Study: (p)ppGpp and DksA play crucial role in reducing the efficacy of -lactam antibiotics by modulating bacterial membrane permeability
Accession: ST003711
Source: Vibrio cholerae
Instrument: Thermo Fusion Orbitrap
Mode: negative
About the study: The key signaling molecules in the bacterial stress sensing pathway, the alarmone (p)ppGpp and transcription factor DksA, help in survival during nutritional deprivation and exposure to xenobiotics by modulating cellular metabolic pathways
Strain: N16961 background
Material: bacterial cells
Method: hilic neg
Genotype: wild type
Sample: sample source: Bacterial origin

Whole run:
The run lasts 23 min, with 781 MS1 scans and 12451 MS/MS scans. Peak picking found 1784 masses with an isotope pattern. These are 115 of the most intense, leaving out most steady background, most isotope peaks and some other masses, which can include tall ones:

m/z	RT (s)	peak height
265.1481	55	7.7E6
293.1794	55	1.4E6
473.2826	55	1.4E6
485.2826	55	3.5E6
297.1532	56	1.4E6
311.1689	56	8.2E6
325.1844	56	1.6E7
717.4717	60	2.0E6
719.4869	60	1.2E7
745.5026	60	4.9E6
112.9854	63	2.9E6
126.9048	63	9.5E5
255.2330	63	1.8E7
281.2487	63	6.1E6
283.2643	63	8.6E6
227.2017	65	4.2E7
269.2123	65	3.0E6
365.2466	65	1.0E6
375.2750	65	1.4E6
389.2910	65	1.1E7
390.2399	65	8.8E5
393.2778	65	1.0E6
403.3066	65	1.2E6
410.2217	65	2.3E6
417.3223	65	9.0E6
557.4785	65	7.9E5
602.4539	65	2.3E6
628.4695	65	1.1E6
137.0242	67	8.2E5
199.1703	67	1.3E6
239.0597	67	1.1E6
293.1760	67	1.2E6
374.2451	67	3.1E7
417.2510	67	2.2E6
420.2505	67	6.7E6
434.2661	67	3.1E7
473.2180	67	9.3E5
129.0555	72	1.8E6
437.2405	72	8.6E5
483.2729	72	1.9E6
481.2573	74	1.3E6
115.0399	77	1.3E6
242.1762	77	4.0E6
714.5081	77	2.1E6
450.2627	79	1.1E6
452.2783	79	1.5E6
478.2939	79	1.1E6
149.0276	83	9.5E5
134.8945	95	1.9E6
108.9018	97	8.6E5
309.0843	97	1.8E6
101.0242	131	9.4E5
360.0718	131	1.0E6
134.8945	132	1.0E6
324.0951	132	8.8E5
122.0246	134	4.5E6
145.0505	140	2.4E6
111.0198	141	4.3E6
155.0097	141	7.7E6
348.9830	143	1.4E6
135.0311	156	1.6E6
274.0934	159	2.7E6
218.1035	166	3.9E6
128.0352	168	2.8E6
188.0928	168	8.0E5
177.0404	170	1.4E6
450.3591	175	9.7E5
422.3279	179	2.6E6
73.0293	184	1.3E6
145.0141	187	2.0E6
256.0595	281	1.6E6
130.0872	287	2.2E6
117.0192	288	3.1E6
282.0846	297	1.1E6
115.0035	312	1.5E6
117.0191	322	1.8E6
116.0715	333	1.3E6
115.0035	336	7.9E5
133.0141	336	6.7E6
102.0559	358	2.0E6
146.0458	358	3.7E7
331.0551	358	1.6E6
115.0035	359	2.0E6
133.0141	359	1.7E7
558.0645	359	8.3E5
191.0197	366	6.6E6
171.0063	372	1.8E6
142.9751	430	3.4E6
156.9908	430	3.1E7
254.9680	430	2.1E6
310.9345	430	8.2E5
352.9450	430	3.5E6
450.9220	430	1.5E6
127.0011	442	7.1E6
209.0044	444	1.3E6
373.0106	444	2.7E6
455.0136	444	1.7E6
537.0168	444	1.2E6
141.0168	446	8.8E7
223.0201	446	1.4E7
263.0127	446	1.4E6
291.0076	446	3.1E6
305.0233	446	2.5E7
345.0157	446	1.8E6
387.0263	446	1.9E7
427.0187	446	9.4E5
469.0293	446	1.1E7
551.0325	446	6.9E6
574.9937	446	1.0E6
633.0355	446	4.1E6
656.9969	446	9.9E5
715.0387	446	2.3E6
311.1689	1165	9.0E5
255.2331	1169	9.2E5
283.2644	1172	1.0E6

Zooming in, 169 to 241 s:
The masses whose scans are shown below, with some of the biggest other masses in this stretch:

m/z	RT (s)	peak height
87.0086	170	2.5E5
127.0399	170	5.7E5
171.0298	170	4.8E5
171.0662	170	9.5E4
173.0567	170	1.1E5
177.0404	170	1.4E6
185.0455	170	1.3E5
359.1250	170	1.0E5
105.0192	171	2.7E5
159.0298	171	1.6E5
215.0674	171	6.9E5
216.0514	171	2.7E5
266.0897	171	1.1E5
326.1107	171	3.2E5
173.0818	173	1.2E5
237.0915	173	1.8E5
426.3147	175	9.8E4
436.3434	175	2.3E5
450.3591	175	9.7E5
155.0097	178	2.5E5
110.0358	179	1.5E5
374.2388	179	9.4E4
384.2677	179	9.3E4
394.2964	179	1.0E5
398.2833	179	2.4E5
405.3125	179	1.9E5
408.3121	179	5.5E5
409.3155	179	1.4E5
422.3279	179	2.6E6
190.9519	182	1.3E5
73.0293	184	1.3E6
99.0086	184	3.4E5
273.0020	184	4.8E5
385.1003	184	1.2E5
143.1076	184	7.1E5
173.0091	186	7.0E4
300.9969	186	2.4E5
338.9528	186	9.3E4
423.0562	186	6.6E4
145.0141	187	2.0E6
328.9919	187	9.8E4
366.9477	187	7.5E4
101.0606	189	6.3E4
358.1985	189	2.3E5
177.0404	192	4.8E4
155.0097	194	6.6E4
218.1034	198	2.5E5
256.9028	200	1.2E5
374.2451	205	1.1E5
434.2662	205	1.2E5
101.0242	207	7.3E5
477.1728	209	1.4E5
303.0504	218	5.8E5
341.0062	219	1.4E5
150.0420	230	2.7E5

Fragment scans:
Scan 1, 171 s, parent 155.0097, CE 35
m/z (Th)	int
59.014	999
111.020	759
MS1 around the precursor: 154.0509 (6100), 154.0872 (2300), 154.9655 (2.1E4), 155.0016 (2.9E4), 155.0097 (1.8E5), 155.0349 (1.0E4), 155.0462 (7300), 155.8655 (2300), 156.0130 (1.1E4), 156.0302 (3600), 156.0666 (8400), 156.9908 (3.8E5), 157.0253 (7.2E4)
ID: The ion is C5H3N2O4-.
Annotated peaks:
59.014 C2H3O2- loss of C3N2O2
111.020 C4H3N2O2- loss of CO2

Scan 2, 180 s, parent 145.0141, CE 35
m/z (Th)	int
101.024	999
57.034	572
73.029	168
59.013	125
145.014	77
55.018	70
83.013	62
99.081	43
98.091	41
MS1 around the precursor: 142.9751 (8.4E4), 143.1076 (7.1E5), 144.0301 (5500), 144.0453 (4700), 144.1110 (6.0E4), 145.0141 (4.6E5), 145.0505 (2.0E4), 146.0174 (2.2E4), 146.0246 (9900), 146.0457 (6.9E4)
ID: The ion is C5H5O5-.
Annotated peaks:
55.018 C3H3O- loss of C2H2O4
57.034 C3H5O- loss of C2O4
59.013 C2H3O2- loss of C3H2O3
73.029 C3H5O2- loss of C2O3
83.013 C4H3O2- loss of CH2O3
101.024 C4H5O3- loss of CO2
145.014 C5H5O5- precursor

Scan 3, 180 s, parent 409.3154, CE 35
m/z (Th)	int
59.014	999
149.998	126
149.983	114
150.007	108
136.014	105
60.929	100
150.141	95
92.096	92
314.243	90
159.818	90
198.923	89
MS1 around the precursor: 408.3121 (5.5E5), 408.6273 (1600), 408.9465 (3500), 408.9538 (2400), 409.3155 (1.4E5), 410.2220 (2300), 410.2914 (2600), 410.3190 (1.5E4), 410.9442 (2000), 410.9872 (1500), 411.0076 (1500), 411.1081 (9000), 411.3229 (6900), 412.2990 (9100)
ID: Best ion formula, uncertain: C24H42NO4-. What was isolated is the M+1 isotope of that ion.

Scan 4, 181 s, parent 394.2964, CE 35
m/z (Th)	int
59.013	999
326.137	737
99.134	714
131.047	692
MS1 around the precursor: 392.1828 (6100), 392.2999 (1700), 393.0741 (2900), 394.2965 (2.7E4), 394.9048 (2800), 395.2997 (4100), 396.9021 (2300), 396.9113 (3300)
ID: Best ion formula, uncertain: C23H40NO4-. Much of the strong signal is not assigned to this ion.

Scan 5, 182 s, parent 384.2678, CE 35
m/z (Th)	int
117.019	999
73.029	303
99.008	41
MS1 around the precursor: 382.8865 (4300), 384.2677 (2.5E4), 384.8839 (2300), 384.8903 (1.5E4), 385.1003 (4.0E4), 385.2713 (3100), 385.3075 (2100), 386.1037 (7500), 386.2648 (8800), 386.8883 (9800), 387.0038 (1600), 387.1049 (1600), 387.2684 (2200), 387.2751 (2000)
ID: No confident formula. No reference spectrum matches.

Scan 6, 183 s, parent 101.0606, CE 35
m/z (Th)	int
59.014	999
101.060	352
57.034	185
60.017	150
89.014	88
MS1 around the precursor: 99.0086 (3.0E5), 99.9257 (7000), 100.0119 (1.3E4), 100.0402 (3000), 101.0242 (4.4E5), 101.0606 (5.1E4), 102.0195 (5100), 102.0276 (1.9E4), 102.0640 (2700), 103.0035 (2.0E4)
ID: The ion is C5H9O2-.
Annotated peaks:
57.034 C3H5O- loss of C2H4O
59.014 C2H3O2- loss of C3H6
101.060 C5H9O2- precursor

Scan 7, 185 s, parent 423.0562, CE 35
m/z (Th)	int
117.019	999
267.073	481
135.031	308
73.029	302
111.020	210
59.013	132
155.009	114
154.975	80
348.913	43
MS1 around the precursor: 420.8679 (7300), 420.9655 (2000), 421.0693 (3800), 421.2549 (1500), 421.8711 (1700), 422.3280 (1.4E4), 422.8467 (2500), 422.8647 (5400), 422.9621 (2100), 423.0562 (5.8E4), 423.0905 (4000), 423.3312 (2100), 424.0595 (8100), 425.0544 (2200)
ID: Formula only (level 4): C12H17N4O11P, [M-H]-.
Annotated peaks:
59.013 C2H3O2-
73.029 C3H5O2-
111.020 C4H3N2O2-
117.019 C4H5O4-
135.031 C5H3N4O-
154.975 C2H4O6P-
155.009 C5H3N2O4-
267.073 C10H11N4O5- loss of C2H5O6P

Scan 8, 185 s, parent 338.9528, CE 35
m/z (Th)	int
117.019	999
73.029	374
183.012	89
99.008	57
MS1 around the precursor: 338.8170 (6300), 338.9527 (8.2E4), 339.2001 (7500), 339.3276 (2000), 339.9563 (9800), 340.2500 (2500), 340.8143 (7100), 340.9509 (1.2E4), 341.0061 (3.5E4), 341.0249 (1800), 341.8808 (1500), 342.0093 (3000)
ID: No confident formula. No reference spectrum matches.

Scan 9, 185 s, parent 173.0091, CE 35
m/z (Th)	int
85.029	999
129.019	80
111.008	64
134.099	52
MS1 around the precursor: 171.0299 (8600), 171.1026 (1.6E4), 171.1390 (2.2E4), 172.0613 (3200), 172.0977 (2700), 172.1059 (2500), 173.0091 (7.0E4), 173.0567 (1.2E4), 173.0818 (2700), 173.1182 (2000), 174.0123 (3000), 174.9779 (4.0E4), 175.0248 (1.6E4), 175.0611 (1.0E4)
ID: The ion is C6H5O6-. Class: Carboxylic acids and derivatives.
Annotated peaks:
85.029 C4H5O2- loss of C2O4
111.008 C5H3O3- loss of CH2O3
129.019 C5H5O4- loss of CO2

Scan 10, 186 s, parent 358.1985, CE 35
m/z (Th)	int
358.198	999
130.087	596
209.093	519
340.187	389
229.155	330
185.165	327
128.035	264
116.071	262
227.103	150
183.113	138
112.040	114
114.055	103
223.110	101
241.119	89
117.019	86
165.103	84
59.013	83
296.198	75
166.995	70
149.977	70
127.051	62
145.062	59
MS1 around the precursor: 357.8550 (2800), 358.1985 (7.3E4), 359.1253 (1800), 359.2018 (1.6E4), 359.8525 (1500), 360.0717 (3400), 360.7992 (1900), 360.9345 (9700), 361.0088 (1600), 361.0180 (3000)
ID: Likely formula C16H29N3O6 ([M-H]-, ion C16H28N3O6-). Class: Carboxylic acids and derivatives.
Annotated peaks:
59.013 C2H3O2-
112.040 C5H6NO2-
114.055 C5H8NO2-
116.071 C5H10NO2-
117.019 C4H5O4-
127.051 C5H7N2O2-
128.035 C5H6NO3-
130.087 C6H12NO2-
145.062 C5H9N2O3-
165.103 C9H13N2O- loss of C7H15NO5
183.113 C9H15N2O2- loss of C7H13NO4
185.165 C10H21N2O- loss of C6H7NO5
209.093 C10H13N2O3- loss of C6H15NO3
227.103 C10H15N2O4- loss of C6H13NO2
229.155 C11H21N2O3- loss of C5H7NO3
241.119 C11H17N2O4- loss of C5H11NO2
296.198 C15H26N3O3- loss of CH2O3
340.187 C16H26N3O5- loss of H2O
358.198 C16H28N3O6- precursor
Chance of each structure for C16H29N3O6 [M-H]-:
Glu-Val-Ile, CCC(C)C(NC(=O)C(NC(=O)C(N)CCC(=O)O)C(C)C)C(=O)O, p=10%
Glu-Val-Leu, CC(C)CC(NC(=O)C(NC(=O)C(N)CCC(=O)O)C(C)C)C(=O)O, p=10%
something else, p=80%

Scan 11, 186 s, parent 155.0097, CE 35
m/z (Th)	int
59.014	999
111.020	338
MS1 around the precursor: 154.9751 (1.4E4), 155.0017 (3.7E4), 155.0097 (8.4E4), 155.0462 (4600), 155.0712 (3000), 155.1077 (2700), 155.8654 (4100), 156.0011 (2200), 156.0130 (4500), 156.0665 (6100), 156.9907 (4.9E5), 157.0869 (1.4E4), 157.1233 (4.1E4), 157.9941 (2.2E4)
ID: Likely formula C5H4N2O4 ([M-H]-, ion C5H3N2O4-).
Annotated peaks:
59.014 C2H3O2- loss of C3N2O2
111.020 C4H3N2O2- loss of CO2
Chance of each structure for C5H4N2O4 [M-H]-:
Orotic acid, O=C(O)c1cc(O)nc(O)n1, p=15%
something else, p=85%

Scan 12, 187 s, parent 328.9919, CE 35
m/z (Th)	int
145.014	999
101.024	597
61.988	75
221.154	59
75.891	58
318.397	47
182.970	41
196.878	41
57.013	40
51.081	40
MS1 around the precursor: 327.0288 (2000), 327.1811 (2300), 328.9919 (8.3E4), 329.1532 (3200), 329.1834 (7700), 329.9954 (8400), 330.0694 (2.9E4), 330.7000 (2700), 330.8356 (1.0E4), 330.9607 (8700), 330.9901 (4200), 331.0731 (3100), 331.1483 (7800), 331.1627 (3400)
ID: No confident formula. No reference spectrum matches.

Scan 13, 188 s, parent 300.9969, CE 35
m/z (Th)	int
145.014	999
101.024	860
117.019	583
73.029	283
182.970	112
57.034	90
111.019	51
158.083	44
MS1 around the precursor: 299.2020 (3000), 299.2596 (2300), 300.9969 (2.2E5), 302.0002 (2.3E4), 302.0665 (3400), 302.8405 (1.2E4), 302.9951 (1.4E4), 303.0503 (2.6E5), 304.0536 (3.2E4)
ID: Level 4: C7H11O11P | [M-H]-.
Annotated peaks:
57.034 C3H5O-
73.029 C3H5O2-
101.024 C4H5O3- loss of C3H5O8P
117.019 C4H5O4- loss of C3H5O7P
145.014 C5H5O5- loss of C2H5O6P
182.970 C3H4O7P- loss of C4H6O4

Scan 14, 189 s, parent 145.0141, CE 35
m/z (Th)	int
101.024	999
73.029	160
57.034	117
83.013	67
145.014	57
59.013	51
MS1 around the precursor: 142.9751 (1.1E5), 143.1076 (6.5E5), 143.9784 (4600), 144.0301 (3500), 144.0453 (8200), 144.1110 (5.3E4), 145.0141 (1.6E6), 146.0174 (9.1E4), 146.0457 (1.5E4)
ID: The ion is C5H5O5-.
Annotated peaks:
57.034 C3H5O- loss of C2O4
59.013 C2H3O2- loss of C3H2O3
73.029 C3H5O2- loss of C2O3
83.013 C4H3O2- loss of CH2O3
101.024 C4H5O3- loss of CO2
145.014 C5H5O5- precursor

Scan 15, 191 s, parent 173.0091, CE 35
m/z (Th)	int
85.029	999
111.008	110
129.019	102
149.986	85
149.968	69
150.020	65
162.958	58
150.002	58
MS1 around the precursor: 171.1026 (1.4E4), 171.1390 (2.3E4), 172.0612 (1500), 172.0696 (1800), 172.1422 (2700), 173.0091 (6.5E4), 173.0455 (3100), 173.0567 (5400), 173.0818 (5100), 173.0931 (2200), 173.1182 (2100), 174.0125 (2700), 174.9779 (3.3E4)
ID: The ion is C6H5O6-. Class: Carboxylic acids and derivatives.
Annotated peaks:
85.029 C4H5O2- loss of C2O4
111.008 C5H3O3- loss of CH2O3
129.019 C5H5O4- loss of CO2

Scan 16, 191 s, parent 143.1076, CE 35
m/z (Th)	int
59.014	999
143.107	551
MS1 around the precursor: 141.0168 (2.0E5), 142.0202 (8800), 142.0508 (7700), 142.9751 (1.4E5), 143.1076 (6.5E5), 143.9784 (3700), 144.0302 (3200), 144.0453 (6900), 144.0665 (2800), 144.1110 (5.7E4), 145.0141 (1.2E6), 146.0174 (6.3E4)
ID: Likely formula C8H16O2 ([M-H]-, ion C8H15O2-).
Annotated peaks:
59.014 C2H3O2- loss of C6H12
143.107 C8H15O2- precursor
Chance of each structure for C8H16O2 [M-H]-:
Hexyl acetate, CCCCCCOC(C)=O, p=24%
something else, p=76%

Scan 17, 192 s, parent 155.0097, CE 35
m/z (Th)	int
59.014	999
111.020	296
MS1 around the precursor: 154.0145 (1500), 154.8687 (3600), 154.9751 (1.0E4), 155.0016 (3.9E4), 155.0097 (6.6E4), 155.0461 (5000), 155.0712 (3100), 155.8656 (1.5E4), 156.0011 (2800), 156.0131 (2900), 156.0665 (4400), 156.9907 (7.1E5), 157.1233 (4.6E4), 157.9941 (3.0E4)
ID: Likely formula C5H4N2O4 ([M-H]-, ion C5H3N2O4-).
Annotated peaks:
59.014 C2H3O2- loss of C3N2O2
111.020 C4H3N2O2- loss of CO2
Chance of each structure for C5H4N2O4 [M-H]-:
Orotic acid, O=C(O)c1cc(O)nc(O)n1, p=15%
something else, p=85%

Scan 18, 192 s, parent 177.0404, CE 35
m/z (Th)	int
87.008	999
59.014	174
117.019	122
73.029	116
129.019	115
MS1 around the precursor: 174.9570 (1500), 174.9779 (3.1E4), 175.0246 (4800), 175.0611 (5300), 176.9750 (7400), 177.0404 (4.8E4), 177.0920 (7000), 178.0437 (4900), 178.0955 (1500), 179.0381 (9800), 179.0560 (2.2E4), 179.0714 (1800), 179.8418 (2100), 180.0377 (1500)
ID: The ion is C6H9O6-.
Annotated peaks:
59.014 C2H3O2- loss of C4H6O4
73.029 C3H5O2- loss of C3H4O4
87.008 C3H3O3- loss of C3H6O3
117.019 C4H5O4- loss of C2H4O2
129.019 C5H5O4- loss of CH4O2

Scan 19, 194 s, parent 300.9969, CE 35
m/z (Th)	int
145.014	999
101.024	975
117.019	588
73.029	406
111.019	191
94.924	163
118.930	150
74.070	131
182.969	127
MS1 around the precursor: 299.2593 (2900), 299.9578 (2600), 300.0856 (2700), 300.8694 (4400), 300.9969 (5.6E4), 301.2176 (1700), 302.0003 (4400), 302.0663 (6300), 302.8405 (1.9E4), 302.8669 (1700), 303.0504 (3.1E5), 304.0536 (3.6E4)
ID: Formula only (level 4): C7H11O11P, [M-H]-.
Annotated peaks:
73.029 C3H5O2-
101.024 C4H5O3- loss of C3H5O8P
117.019 C4H5O4- loss of C3H5O7P
145.014 C5H5O5- loss of C2H5O6P
182.969 C3H4O7P- loss of C4H6O4

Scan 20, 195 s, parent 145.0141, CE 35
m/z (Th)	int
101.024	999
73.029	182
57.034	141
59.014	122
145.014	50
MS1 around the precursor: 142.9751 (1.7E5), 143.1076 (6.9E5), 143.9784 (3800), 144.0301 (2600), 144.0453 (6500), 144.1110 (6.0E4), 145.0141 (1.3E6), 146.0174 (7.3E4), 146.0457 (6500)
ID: The ion is C5H5O5-.
Annotated peaks:
57.034 C3H5O- loss of C2O4
59.014 C2H3O2- loss of C3H2O3
73.029 C3H5O2- loss of C2O3
101.024 C4H5O3- loss of CO2
145.014 C5H5O5- precursor

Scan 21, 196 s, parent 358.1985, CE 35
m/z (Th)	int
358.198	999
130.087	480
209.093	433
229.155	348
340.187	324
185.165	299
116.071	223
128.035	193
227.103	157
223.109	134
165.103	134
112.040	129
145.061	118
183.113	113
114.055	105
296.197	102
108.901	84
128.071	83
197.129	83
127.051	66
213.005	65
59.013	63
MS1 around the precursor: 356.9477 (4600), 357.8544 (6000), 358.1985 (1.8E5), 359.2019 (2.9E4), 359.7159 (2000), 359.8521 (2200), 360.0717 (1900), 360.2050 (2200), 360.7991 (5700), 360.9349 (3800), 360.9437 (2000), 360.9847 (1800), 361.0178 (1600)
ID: Likely formula C16H29N3O6 ([M-H]-, ion C16H28N3O6-). Class: Carboxylic acids and derivatives.
Annotated peaks:
59.013 C2H3O2-
112.040 C5H6NO2-
114.055 C5H8NO2-
116.071 C5H10NO2-
127.051 C5H7N2O2-
128.035 C5H6NO3-
128.071 C6H10NO2-
130.087 C6H12NO2-
145.061 C5H9N2O3-
165.103 C9H13N2O- loss of C7H15NO5
183.113 C9H15N2O2- loss of C7H13NO4
185.165 C10H21N2O- loss of C6H7NO5
197.129 C10H17N2O2- loss of C6H11NO4
209.093 C10H13N2O3- loss of C6H15NO3
223.109 C11H15N2O3- loss of C5H13NO3
227.103 C10H15N2O4- loss of C6H13NO2
229.155 C11H21N2O3- loss of C5H7NO3
296.197 C15H26N3O3- loss of CH2O3
340.187 C16H26N3O5- loss of H2O
358.198 C16H28N3O6- precursor
Chance of each structure for C16H29N3O6 [M-H]-:
Glu-Val-Ile, CCC(C)C(NC(=O)C(NC(=O)C(N)CCC(=O)O)C(C)C)C(=O)O, p=10%
Glu-Val-Leu, CC(C)CC(NC(=O)C(NC(=O)C(N)CCC(=O)O)C(C)C)C(=O)O, p=10%
something else, p=80%

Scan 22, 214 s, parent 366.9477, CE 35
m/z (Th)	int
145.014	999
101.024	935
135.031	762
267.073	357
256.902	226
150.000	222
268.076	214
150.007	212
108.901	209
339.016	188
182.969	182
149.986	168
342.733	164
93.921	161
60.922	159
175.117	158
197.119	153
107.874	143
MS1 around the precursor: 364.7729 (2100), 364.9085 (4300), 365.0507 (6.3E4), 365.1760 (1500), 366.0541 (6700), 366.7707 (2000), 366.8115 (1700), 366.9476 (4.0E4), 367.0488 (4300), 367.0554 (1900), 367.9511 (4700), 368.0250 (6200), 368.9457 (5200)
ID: No confident formula. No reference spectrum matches.

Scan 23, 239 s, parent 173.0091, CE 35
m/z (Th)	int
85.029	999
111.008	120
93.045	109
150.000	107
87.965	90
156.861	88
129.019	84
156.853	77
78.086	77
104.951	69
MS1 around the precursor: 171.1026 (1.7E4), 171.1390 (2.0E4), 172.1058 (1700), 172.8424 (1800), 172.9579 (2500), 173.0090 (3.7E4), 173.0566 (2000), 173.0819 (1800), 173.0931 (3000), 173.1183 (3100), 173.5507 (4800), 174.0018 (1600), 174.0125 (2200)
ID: The ion is C6H5O6-. Class: Carboxylic acids and derivatives. A better scan would help confirm this.
Annotated peaks:
85.029 C4H5O2- loss of C2O4
111.008 C5H3O3- loss of CH2O3
129.019 C5H5O4- loss of CO2

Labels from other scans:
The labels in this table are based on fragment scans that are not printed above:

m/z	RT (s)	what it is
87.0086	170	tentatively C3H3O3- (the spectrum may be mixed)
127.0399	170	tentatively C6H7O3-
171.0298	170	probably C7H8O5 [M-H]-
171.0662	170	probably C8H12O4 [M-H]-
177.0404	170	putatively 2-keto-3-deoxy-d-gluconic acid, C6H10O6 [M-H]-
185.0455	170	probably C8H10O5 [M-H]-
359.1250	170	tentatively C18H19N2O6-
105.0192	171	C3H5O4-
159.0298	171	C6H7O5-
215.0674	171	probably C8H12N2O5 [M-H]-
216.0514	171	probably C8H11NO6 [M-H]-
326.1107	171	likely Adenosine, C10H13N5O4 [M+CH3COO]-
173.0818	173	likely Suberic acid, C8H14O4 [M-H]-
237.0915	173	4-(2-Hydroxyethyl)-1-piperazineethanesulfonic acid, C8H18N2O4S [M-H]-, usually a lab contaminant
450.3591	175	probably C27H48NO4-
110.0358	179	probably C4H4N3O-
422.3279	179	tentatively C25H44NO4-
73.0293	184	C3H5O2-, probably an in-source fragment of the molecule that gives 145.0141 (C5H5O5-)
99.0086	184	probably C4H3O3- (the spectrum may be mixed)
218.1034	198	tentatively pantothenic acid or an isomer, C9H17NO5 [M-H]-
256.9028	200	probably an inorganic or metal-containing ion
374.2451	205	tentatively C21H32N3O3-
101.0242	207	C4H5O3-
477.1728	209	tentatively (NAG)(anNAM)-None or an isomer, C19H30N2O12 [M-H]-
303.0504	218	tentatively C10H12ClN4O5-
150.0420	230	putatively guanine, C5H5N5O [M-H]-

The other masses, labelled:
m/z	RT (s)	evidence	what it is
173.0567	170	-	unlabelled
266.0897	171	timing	probably [M-H]- of the molecule that gives 326.1107 (likely Adenosine)
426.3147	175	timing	probably [M+Cl]- of the molecule that gives 450.3591 (C25H45NO2)
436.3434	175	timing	probably [M+HCOO]- of the molecule that gives 450.3591 (C25H45NO2)
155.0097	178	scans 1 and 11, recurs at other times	probably C5H4N2O4 [M-H]- (perhaps background, or a peak's tail)
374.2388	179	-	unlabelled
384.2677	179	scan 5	unlabelled
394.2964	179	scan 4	tentatively C23H40NO4- (the spectrum may be mixed)
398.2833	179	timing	probably [M+Cl]- of the molecule that gives 422.3279 (tentatively C23H41NO2)
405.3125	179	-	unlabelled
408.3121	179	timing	probably [M+HCOO]- of the molecule that gives 422.3279 (tentatively C23H41NO2)
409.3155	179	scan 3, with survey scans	probably an isotope peak of 408.3121
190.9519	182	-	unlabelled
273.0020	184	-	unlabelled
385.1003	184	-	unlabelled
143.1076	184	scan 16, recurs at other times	probably C8H16O2 [M-H]- (perhaps background, or a peak's tail)
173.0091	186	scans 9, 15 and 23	C6H5O6-
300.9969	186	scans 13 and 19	probably C7H11O11P [M-H]-
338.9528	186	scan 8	unlabelled
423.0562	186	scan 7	probably C12H17N4O11P [M-H]-
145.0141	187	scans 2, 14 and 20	C5H5O5-
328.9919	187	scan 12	unlabelled
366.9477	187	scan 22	unlabelled
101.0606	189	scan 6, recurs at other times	C5H9O2- (perhaps background, or a peak's tail)
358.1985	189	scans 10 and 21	probably C16H29N3O6 [M-H]-
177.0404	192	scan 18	C6H9O6-
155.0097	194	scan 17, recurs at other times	probably C5H4N2O4 [M-H]- (perhaps background, or a peak's tail)
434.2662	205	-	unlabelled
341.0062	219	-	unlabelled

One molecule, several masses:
- At 171 s, 2 masses probably come from one molecule, likely Adenosine (C10H13N5O4): 326.1107 [M+CH3COO]- and 266.0897 [M-H]-.
- At 175 s, 3 masses probably come from one molecule, C25H45NO2: 450.3591 [M+CH3COO]-, 436.3434 [M+HCOO]- and 426.3147 [M+Cl]-.
- At 179 s, 3 masses probably come from one molecule, C23H41NO2: 422.3279 [M+CH3COO]-, 408.3121 [M+HCOO]- and 398.2833 [M+Cl]-.